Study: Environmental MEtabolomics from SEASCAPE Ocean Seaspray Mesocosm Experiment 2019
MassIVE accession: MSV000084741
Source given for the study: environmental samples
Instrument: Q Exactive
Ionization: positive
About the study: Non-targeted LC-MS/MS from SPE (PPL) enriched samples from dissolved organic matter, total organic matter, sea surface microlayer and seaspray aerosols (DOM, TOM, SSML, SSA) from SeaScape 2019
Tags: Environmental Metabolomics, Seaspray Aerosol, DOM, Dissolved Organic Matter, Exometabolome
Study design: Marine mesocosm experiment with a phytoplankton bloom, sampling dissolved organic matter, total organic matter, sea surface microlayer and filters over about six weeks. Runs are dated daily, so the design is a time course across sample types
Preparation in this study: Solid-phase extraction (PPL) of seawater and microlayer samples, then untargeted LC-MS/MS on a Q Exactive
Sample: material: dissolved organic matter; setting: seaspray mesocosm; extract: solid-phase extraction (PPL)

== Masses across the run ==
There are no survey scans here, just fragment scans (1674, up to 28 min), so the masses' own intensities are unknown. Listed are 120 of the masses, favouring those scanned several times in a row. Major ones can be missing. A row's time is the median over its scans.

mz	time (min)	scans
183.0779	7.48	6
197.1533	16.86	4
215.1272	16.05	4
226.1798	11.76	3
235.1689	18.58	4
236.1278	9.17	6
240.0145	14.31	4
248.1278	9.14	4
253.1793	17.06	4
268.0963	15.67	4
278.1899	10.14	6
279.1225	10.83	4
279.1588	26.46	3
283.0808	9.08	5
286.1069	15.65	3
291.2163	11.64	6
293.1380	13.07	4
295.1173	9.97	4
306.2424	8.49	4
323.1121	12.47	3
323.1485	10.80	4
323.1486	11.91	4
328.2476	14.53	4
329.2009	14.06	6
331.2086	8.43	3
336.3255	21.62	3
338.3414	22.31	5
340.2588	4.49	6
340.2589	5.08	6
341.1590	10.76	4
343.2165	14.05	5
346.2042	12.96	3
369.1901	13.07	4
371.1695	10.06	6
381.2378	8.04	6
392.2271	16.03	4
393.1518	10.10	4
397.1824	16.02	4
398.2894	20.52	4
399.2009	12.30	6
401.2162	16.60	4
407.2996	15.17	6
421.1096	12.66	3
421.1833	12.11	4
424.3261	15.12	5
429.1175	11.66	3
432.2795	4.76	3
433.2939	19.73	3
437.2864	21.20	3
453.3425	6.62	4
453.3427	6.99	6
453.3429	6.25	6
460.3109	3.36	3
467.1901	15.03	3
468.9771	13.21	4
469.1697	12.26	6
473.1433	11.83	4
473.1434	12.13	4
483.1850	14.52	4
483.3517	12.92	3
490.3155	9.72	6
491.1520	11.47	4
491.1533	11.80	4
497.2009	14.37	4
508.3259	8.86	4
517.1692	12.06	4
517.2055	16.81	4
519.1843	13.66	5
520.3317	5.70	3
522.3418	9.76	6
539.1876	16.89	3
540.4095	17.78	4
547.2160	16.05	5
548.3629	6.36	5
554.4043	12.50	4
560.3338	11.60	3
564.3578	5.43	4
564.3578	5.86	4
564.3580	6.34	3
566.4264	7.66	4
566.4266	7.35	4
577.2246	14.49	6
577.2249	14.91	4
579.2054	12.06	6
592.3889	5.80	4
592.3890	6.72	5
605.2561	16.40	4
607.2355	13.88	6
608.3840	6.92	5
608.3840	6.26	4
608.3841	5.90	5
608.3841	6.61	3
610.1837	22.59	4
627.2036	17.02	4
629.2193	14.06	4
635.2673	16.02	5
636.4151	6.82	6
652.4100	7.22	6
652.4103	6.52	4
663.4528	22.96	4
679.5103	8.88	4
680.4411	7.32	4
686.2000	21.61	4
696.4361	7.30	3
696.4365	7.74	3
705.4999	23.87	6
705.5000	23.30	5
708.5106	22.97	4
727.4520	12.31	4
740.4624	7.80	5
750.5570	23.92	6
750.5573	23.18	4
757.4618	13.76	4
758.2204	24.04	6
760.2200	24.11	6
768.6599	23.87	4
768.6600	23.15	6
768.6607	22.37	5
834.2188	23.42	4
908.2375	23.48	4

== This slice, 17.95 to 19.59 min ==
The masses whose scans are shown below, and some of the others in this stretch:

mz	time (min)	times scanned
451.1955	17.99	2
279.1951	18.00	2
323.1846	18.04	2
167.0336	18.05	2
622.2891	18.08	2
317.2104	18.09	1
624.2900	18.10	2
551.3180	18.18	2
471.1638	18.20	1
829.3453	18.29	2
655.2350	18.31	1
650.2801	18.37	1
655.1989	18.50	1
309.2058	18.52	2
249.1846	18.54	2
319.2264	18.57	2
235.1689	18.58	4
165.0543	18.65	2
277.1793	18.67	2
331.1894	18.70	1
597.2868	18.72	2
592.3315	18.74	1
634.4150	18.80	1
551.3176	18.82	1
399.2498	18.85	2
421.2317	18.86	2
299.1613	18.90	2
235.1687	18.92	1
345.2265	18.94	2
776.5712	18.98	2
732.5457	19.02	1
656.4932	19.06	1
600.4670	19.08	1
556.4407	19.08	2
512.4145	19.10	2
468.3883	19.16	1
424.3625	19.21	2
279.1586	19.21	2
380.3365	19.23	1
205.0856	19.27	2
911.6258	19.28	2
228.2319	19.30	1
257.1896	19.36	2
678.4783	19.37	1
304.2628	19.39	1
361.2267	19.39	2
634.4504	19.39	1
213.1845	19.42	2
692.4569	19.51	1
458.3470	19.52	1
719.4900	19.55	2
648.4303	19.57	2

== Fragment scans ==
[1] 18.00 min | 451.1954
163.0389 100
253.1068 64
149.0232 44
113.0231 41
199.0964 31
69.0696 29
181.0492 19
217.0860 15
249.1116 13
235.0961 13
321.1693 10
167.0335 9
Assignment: The ion is C23H31O9+. Likely class: Benzene and substituted derivatives.
Peaks:
- 69.0696: C5H9+
- 113.0231: C5H5O3+
- 149.0232: C8H5O3+
- 163.0389: C9H7O3+
- 167.0335: C8H7O4+
- 181.0492: C9H9O4+
- 199.0964: C10H15O4+
- 217.0860: C13H13O3+
- 235.0961: C13H15O4+
- 249.1116: C14H17O4+
- 253.1068: C13H17O5+
- 321.1693: C18H25O5+

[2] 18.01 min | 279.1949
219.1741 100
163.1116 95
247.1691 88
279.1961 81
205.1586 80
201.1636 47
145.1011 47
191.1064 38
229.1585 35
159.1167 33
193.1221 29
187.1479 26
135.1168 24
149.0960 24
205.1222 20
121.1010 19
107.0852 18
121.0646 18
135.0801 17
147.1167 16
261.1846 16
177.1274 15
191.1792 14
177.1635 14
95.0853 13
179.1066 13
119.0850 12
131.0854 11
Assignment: The ion is C17H27O3+.
Peaks:
- 95.0853: C7H11+
- 107.0852: C8H11+
- 119.0850: C9H11+
- 121.0646: C8H9O+
- 121.1010: C9H13+
- 131.0854: C10H11+
- 135.0801: C9H11O+
- 135.1168: C10H15+
- 145.1011: C11H13+
- 147.1167: C11H15+
- 149.0960: C10H13O+
- 159.1167: C12H15+
- 163.1116: C11H15O+
- 177.1274: C12H17O+
- 177.1635: C13H21+
- 179.1066: C11H15O2+
- 187.1479: C14H19+
- 191.1064: C12H15O2+
- 191.1792: C14H23+
- 193.1221: C12H17O2+
- 201.1636: C15H21+
- 205.1222: C13H17O2+
- 205.1586: C14H21O+
- 219.1741: C15H23O+
- 229.1585: C16H21O+
- 247.1691: C16H23O2+
- 261.1846: C17H25O2+
- 279.1961: precursor

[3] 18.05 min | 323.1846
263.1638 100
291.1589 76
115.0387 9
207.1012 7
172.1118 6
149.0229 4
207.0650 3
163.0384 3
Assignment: C18H27O5+; most likely C18H26O5 as [M+H]+. No structure assigned.
Peaks:
- 115.0387: C5H7O3+
- 149.0229: C8H5O3+
- 207.1012: C12H15O3+
- 263.1638: C16H23O3+
- 291.1589: C17H23O4+

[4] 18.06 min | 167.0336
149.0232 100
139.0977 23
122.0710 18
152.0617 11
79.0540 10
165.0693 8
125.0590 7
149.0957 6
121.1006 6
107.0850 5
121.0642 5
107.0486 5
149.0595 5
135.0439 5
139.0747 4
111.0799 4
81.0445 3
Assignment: C8H7O4+; most likely C8H6O4 as [M+H]+. No structure assigned.
Peaks:
- 79.0540: C6H7+
- 149.0232: C8H5O3+

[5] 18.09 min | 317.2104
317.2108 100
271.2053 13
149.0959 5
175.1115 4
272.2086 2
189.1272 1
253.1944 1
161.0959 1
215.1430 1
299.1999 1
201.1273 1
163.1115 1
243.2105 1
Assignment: The ion is C20H29O3+. Likely class: Prenol lipids.
Peaks:
- 149.0959: C10H13O+
- 161.0959: C11H13O+
- 163.1115: C11H15O+
- 175.1115: C12H15O+
- 189.1272: C13H17O+
- 201.1273: C14H17O+
- 215.1430: C15H19O+
- 253.1944: C19H25+
- 271.2053: C19H27O+
- 299.1999: C20H27O2+
- 317.2108: precursor

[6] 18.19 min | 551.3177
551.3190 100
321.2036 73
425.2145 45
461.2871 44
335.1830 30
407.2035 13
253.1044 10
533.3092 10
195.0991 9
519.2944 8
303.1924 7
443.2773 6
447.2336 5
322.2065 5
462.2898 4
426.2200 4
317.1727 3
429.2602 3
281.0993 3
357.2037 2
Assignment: C28H48NaO9+; most likely C28H48O9 as [M+Na]+. No structure assigned.
Peaks:
- 195.0991: C9H16NaO3+
- 253.1044: C11H18NaO5+
- 303.1924: C17H28NaO3+
- 321.2036: C17H30NaO4+
- 335.1830: C17H28NaO5+
- 407.2035: C20H32NaO7+
- 425.2145: C20H34NaO8+
- 443.2773: C27H39O5+
- 447.2336: C23H36NaO7+
- 461.2871: C25H42NaO6+
- 551.3190: precursor

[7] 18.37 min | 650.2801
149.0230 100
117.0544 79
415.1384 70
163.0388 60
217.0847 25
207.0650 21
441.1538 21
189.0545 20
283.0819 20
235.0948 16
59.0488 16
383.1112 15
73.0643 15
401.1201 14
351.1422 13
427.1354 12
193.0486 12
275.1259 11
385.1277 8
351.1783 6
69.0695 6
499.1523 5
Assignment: C32H44NO13+; most likely C32H40O13 as [M+NH4]+. No structure assigned. Likely class: Carboxylic acids and derivatives.
Peaks:
- 59.0488: C3H7O+
- 69.0695: C5H9+
- 73.0643: C4H9O+
- 117.0544: C5H9O3+
- 149.0230: C8H5O3+
- 163.0388: C9H7O3+
- 189.0545: C11H9O3+
- 193.0486: C10H9O4+
- 207.0650: C11H11O4+
- 217.0847: C13H13O3+
- 351.1422: C18H23O7+
- 383.1112: C21H19O7+
- 385.1277: C21H21O7+
- 415.1384: C22H23O8+
- 441.1538: C24H25O8+

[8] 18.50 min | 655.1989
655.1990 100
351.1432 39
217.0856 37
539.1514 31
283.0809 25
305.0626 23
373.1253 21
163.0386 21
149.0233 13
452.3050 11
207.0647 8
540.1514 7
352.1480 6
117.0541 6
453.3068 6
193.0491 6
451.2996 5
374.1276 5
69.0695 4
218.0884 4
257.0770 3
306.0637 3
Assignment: C31H36NaO14+; most likely C31H36O14 as [M+Na]+. No structure assigned.
Peaks:
- 69.0695: C5H9+
- 117.0541: C5H9O3+
- 149.0233: C8H5O3+
- 163.0386: C9H7O3+
- 193.0491: C10H9O4+
- 207.0647: C11H11O4+
- 217.0856: C13H13O3+
- 257.0770: C13H14NaO4+
- 283.0809: C13H15O7+
- 305.0626: C13H14NaO7+
- 351.1432: C18H23O7+
- 373.1253: C18H22NaO7+
- 539.1514: C26H28NaO11+
- 655.1990: precursor

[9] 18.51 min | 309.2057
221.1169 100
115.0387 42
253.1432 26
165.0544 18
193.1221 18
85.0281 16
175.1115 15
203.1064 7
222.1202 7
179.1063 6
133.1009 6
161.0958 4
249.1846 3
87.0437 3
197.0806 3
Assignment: C18H29O4+; most likely C18H28O4 as [M+H]+. No structure assigned.
Peaks:
- 85.0281: C4H5O2+
- 115.0387: C5H7O3+
- 133.1009: C10H13+
- 161.0958: C11H13O+
- 165.0544: C9H9O3+
- 175.1115: C12H15O+
- 179.1063: C11H15O2+
- 193.1221: C12H17O2+
- 221.1169: C13H17O3+
- 253.1432: C14H21O4+

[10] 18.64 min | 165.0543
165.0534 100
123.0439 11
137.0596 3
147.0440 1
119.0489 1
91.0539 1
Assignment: The ion is C9H9O3+.
Peaks:
- 91.0539: C7H7+
- 119.0489: C8H7O+
- 123.0439: C7H7O2+
- 137.0596: C8H9O2+
- 147.0440: C9H7O2+
- 165.0534: precursor

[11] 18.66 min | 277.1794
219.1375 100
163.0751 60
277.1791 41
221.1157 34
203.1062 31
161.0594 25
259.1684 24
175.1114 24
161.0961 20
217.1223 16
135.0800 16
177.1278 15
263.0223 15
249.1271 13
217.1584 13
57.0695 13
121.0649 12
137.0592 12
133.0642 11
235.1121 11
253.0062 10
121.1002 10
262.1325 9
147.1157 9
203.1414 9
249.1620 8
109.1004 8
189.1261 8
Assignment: The ion is C17H25O3+.
Peaks:
- 57.0695: C4H9+
- 109.1004: C8H13+
- 121.0649: C8H9O+
- 121.1002: C9H13+
- 133.0642: C9H9O+
- 135.0800: C9H11O+
- 137.0592: C8H9O2+
- 147.1157: C11H15+
- 161.0594: C10H9O2+
- 161.0961: C11H13O+
- 163.0751: C10H11O2+
- 175.1114: C12H15O+
- 177.1278: C12H17O+
- 189.1261: C13H17O+
- 203.1062: C13H15O2+
- 217.1223: C14H17O2+
- 217.1584: C15H21O+
- 219.1375: C14H19O2+
- 221.1157: C13H17O3+
- 259.1684: C17H23O2+
- 277.1791: precursor

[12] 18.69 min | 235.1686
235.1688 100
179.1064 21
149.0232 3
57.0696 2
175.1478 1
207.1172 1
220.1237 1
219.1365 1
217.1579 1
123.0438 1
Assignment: The ion is C15H23O2+.
Peaks:
- 57.0696: C4H9+
- 175.1478: C13H19+
- 179.1064: C11H15O2+
- 235.1688: precursor

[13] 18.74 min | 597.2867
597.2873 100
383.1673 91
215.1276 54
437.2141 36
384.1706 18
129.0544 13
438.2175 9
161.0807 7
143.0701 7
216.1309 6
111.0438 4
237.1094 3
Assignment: C28H46NaO12+; most likely C28H46O12 as [M+Na]+. No structure assigned.
Peaks:
- 111.0438: C6H7O2+
- 129.0544: C6H9O3+
- 143.0701: C7H11O3+
- 161.0807: C7H13O4+
- 215.1276: C11H19O4+
- 383.1673: C17H28NaO8+
- 437.2141: C21H34NaO8+
- 597.2873: precursor

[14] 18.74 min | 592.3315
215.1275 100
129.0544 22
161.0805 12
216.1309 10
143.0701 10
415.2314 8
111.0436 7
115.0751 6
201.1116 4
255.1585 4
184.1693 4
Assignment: Comes out with scan 13, and the two masses fit one molecule, C28H46O12, as [M+Na]+ there and [M+NH4]+ here. That would make the ion C28H50NO12+.
Peaks:
- 111.0436: C6H7O2+
- 115.0751: C6H11O2+
- 129.0544: C6H9O3+
- 143.0701: C7H11O3+
- 161.0805: C7H13O4+
- 201.1116: C10H17O4+
- 215.1275: C11H19O4+
- 415.2314: C21H35O8+

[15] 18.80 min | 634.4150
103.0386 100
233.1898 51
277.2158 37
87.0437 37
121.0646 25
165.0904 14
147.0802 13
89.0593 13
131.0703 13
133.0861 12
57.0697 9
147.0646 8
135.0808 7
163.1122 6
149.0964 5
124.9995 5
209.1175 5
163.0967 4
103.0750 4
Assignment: C32H60NO11+; most likely C32H56O11 as [M+NH4]+. No structure assigned. Likely class: Benzene and substituted derivatives.
Peaks:
- 57.0697: C4H9+
- 87.0437: C4H7O2+
- 89.0593: C4H9O2+
- 103.0386: C4H7O3+
- 103.0750: C5H11O2+
- 121.0646: C8H9O+
- 131.0703: C6H11O3+
- 133.0861: C6H13O3+
- 135.0808: C9H11O+
- 147.0646: C6H11O4+
- 147.0802: C10H11O+
- 149.0964: C10H13O+
- 163.0967: C7H15O4+
- 163.1122: C11H15O+
- 165.0904: C10H13O2+
- 209.1175: C12H17O3+
- 233.1898: C16H25O+
- 277.2158: C18H29O2+
Structure candidates for C32H56O11 [M+NH4]+, most likely first:
- CC(C)(C)CC(C)(C)c1ccc(OCCOCCOCCOCCOCCOCCOCCOCCOCC(=O)O)cc1 (in silico) (0.09)
- CCCCCCCCc1ccccc1OCCOCCOCCOCCOCCOCCOCCOCCOCC(=O)O (0.06)
- CCCCCCCCc1ccc(OCCOCCOCCOCCOCCOCCOCCOCCOCC(=O)O)cc1 (0.03)
- other (0.82)

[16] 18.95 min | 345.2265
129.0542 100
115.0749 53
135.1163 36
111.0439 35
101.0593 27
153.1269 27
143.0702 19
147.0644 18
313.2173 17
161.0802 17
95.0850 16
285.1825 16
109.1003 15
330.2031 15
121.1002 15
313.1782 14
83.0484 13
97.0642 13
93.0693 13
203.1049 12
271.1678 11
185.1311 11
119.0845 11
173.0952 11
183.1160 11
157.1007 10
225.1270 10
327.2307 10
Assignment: C18H33O6+; most likely C18H32O6 as [M+H]+. No structure assigned.
Peaks:
- 83.0484: C5H7O+
- 93.0693: C7H9+
- 95.0850: C7H11+
- 97.0642: C6H9O+
- 101.0593: C5H9O2+
- 109.1003: C8H13+
- 111.0439: C6H7O2+
- 115.0749: C6H11O2+
- 119.0845: C9H11+
- 121.1002: C9H13+
- 129.0542: C6H9O3+
- 135.1163: C10H15+
- 143.0702: C7H11O3+
- 147.0644: C6H11O4+
- 153.1269: C10H17O+
- 157.1007: C12H13+
- 161.0802: C7H13O4+
- 173.0952: C12H13O+
- 183.1160: C14H15+
- 185.1311: C14H17+

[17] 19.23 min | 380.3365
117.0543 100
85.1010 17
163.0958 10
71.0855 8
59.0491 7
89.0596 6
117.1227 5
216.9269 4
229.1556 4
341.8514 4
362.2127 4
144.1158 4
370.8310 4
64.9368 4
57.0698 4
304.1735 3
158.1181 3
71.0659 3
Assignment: Tentative composition C20H46NO5+.
Peaks:
- 59.0491: C3H7O+
- 71.0855: C5H11+
- 85.1010: C6H13+
- 117.0543: C5H9O3+
- 163.0958: C7H15O4+

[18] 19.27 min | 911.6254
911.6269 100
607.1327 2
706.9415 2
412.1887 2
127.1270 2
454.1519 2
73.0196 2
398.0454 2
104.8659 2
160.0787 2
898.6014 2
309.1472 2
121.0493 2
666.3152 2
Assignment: The ion is C45H92NaO16+. This ion alone may not settle the call.

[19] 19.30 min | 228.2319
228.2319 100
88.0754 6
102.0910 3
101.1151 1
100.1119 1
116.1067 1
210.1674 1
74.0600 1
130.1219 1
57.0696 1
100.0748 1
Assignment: [M+H]+ of C14H29NO; probably Tetradecanamide, CCCCCCCCCCCCCC(N)=O or a near isomer.
Peaks:
- 57.0696: C4H9+
- 74.0600: C3H8NO+
- 88.0754: C4H10NO+
- 100.0748: C5H10NO+
- 100.1119: C6H14N+
- 102.0910: C5H12NO+
- 116.1067: C6H14NO+
- 130.1219: C7H16NO+
- 228.2319: precursor

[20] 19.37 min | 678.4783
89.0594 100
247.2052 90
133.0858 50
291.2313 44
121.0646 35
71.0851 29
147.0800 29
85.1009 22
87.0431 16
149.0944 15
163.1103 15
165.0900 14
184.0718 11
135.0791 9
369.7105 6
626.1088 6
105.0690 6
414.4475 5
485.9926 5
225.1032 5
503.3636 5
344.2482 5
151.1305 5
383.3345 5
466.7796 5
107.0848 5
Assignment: C35H68NO11+; most likely C35H64O11 as [M+NH4]+. No structure assigned. Likely class: Phenol ethers.
Peaks:
- 71.0851: C5H11+
- 85.1009: C6H13+
- 87.0431: C4H7O2+
- 89.0594: C4H9O2+
- 105.0690: C8H9+
- 107.0848: C8H11+
- 121.0646: C8H9O+
- 133.0858: C6H13O3+
- 147.0800: C10H11O+
- 163.1103: C11H15O+
- 165.0900: C10H13O2+
- 247.2052: C17H27O+
- 291.2313: C19H31O2+
Structure candidates for C35H64O11 [M+NH4]+, most likely first:
- CCCCCCCCCc1ccc(OCCOCCOCCOCCOCCOCCOCCOCCOCCOCCO)cc1 (0.29)
- CCCCCCC(C)(C)c1ccc(OCCOCCOCCOCCOCCOCCOCCOCCOCCOCCO)cc1 (0.14)
- CC(C)C(C)CC(C)(C)c1ccc(OCCOCCOCCOCCOCCOCCOCCOCCOCCOCCO)cc1 (0.06)
- CC(C)CCCCCCc1ccc(OCCOCCOCCOCCOCCOCCOCCOCCOCCOCCO)cc1 (0.03)
- other (0.48)

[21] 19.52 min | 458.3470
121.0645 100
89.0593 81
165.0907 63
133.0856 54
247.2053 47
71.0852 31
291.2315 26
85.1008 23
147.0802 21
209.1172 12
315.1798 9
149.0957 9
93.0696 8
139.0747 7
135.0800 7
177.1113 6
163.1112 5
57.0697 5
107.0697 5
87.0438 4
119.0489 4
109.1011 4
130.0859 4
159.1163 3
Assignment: C25H48NO6+; most likely C25H44O6 as [M+NH4]+. No structure assigned. Likely class: Benzene and substituted derivatives.
Peaks:
- 57.0697: C4H9+
- 71.0852: C5H11+
- 85.1008: C6H13+
- 87.0438: C4H7O2+
- 93.0696: C7H9+
- 107.0697: C4H11O3+
- 121.0645: C8H9O+
- 135.0800: C9H11O+
- 139.0747: C8H11O2+
- 147.0802: C10H11O+
- 149.0957: C10H13O+
- 163.1112: C11H15O+
- 165.0907: C10H13O2+
- 209.1172: C12H17O3+
- 247.2053: C17H27O+
- 315.1798: C16H27O6+
Structure candidates for C25H44O6 [M+NH4]+, most likely first:
- CCCCCCC(C)(C)c1ccc(OCCOCCOCCOCCOCCO)cc1 (0.28)
- CCCCCCCCCc1ccc(OCCOCCOCCOCCOCCO)cc1 (0.14)
- other (0.58)

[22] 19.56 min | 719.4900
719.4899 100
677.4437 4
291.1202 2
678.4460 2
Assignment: Tentative composition C36H72NaO12+. This ion alone may not settle the call.
Peaks:
- 677.4437: C33H66NaO12+
- 719.4899: precursor

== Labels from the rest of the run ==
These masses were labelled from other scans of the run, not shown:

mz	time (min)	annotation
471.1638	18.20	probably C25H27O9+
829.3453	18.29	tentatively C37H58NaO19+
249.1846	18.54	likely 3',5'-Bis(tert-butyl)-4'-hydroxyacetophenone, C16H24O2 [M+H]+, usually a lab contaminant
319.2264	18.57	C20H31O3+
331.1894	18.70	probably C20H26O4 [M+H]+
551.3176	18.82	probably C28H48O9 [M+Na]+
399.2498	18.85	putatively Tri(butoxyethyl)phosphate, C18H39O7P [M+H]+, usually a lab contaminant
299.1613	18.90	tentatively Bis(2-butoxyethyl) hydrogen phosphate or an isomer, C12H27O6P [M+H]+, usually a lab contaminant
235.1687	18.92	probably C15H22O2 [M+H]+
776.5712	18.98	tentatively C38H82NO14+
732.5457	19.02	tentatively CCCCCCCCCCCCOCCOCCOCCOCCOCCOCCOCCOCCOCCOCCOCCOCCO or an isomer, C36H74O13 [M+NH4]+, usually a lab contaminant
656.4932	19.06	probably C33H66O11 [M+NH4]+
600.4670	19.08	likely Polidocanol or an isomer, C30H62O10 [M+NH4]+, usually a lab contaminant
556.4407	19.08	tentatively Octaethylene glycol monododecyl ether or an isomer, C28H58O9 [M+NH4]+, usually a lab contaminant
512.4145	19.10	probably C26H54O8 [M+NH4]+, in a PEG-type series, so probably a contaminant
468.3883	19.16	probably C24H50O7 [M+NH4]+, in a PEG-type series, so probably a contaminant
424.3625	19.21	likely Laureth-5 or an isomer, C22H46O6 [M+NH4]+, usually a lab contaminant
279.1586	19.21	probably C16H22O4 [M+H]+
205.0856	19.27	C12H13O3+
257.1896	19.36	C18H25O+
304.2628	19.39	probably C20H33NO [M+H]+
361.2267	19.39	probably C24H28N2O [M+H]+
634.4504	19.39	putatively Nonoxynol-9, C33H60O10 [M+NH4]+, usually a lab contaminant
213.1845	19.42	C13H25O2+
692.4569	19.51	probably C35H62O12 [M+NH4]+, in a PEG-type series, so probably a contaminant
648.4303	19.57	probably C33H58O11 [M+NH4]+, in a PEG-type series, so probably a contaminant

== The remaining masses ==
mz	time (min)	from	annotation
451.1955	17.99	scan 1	C23H31O9+
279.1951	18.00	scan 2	C17H27O3+
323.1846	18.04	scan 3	probably C18H26O5 [M+H]+
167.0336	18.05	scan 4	probably C8H6O4 [M+H]+
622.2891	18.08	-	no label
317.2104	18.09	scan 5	C20H29O3+
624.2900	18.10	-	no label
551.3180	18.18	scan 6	probably C28H48O9 [M+Na]+
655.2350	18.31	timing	probably [M+Na]+ of the molecule that gives 650.2801 (C32H40O13)
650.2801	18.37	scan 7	probably C32H40O13 [M+NH4]+
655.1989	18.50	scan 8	probably C31H36O14 [M+Na]+
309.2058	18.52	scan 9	probably C18H28O4 [M+H]+
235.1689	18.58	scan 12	C15H23O2+
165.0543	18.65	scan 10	C9H9O3+
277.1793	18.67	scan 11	C17H25O3+
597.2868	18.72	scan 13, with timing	probably [M+Na]+ of the molecule that gives 592.3315 (C28H46O12)
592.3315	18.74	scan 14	probably C28H46O12 [M+NH4]+
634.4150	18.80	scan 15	probably C32H56O11 [M+NH4]+
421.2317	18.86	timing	probably [M+Na]+ of the molecule that gives 399.2498 (putatively Tri(butoxyethyl)phosphate), usually a lab contaminant
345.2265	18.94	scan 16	probably C18H32O6 [M+H]+
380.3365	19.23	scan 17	tentatively C20H46NO5+, in a PEG-type series, so probably a contaminant
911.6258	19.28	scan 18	probably C45H92NaO16+
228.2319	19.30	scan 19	likely Tetradecanamide or an isomer, C14H29NO [M+H]+, usually a lab contaminant
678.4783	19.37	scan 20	probably C35H64O11 [M+NH4]+
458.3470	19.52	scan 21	probably C25H44O6 [M+NH4]+
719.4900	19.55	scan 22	tentatively C36H72NaO12+

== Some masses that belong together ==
- At 18.37 min, 2 masses probably come from one molecule, C32H40O13: 650.2801 [M+NH4]+ and 655.2350 [M+Na]+.
- At 18.74 min, 2 masses probably come from one molecule, C28H46O12: 592.3315 [M+NH4]+ and 597.2868 [M+Na]+.
- At 18.85 min, 2 masses probably come from one molecule, putatively Tri(butoxyethyl)phosphate (C18H39O7P), usually a lab contaminant: 399.2498 [M+H]+ and 421.2317 [M+Na]+.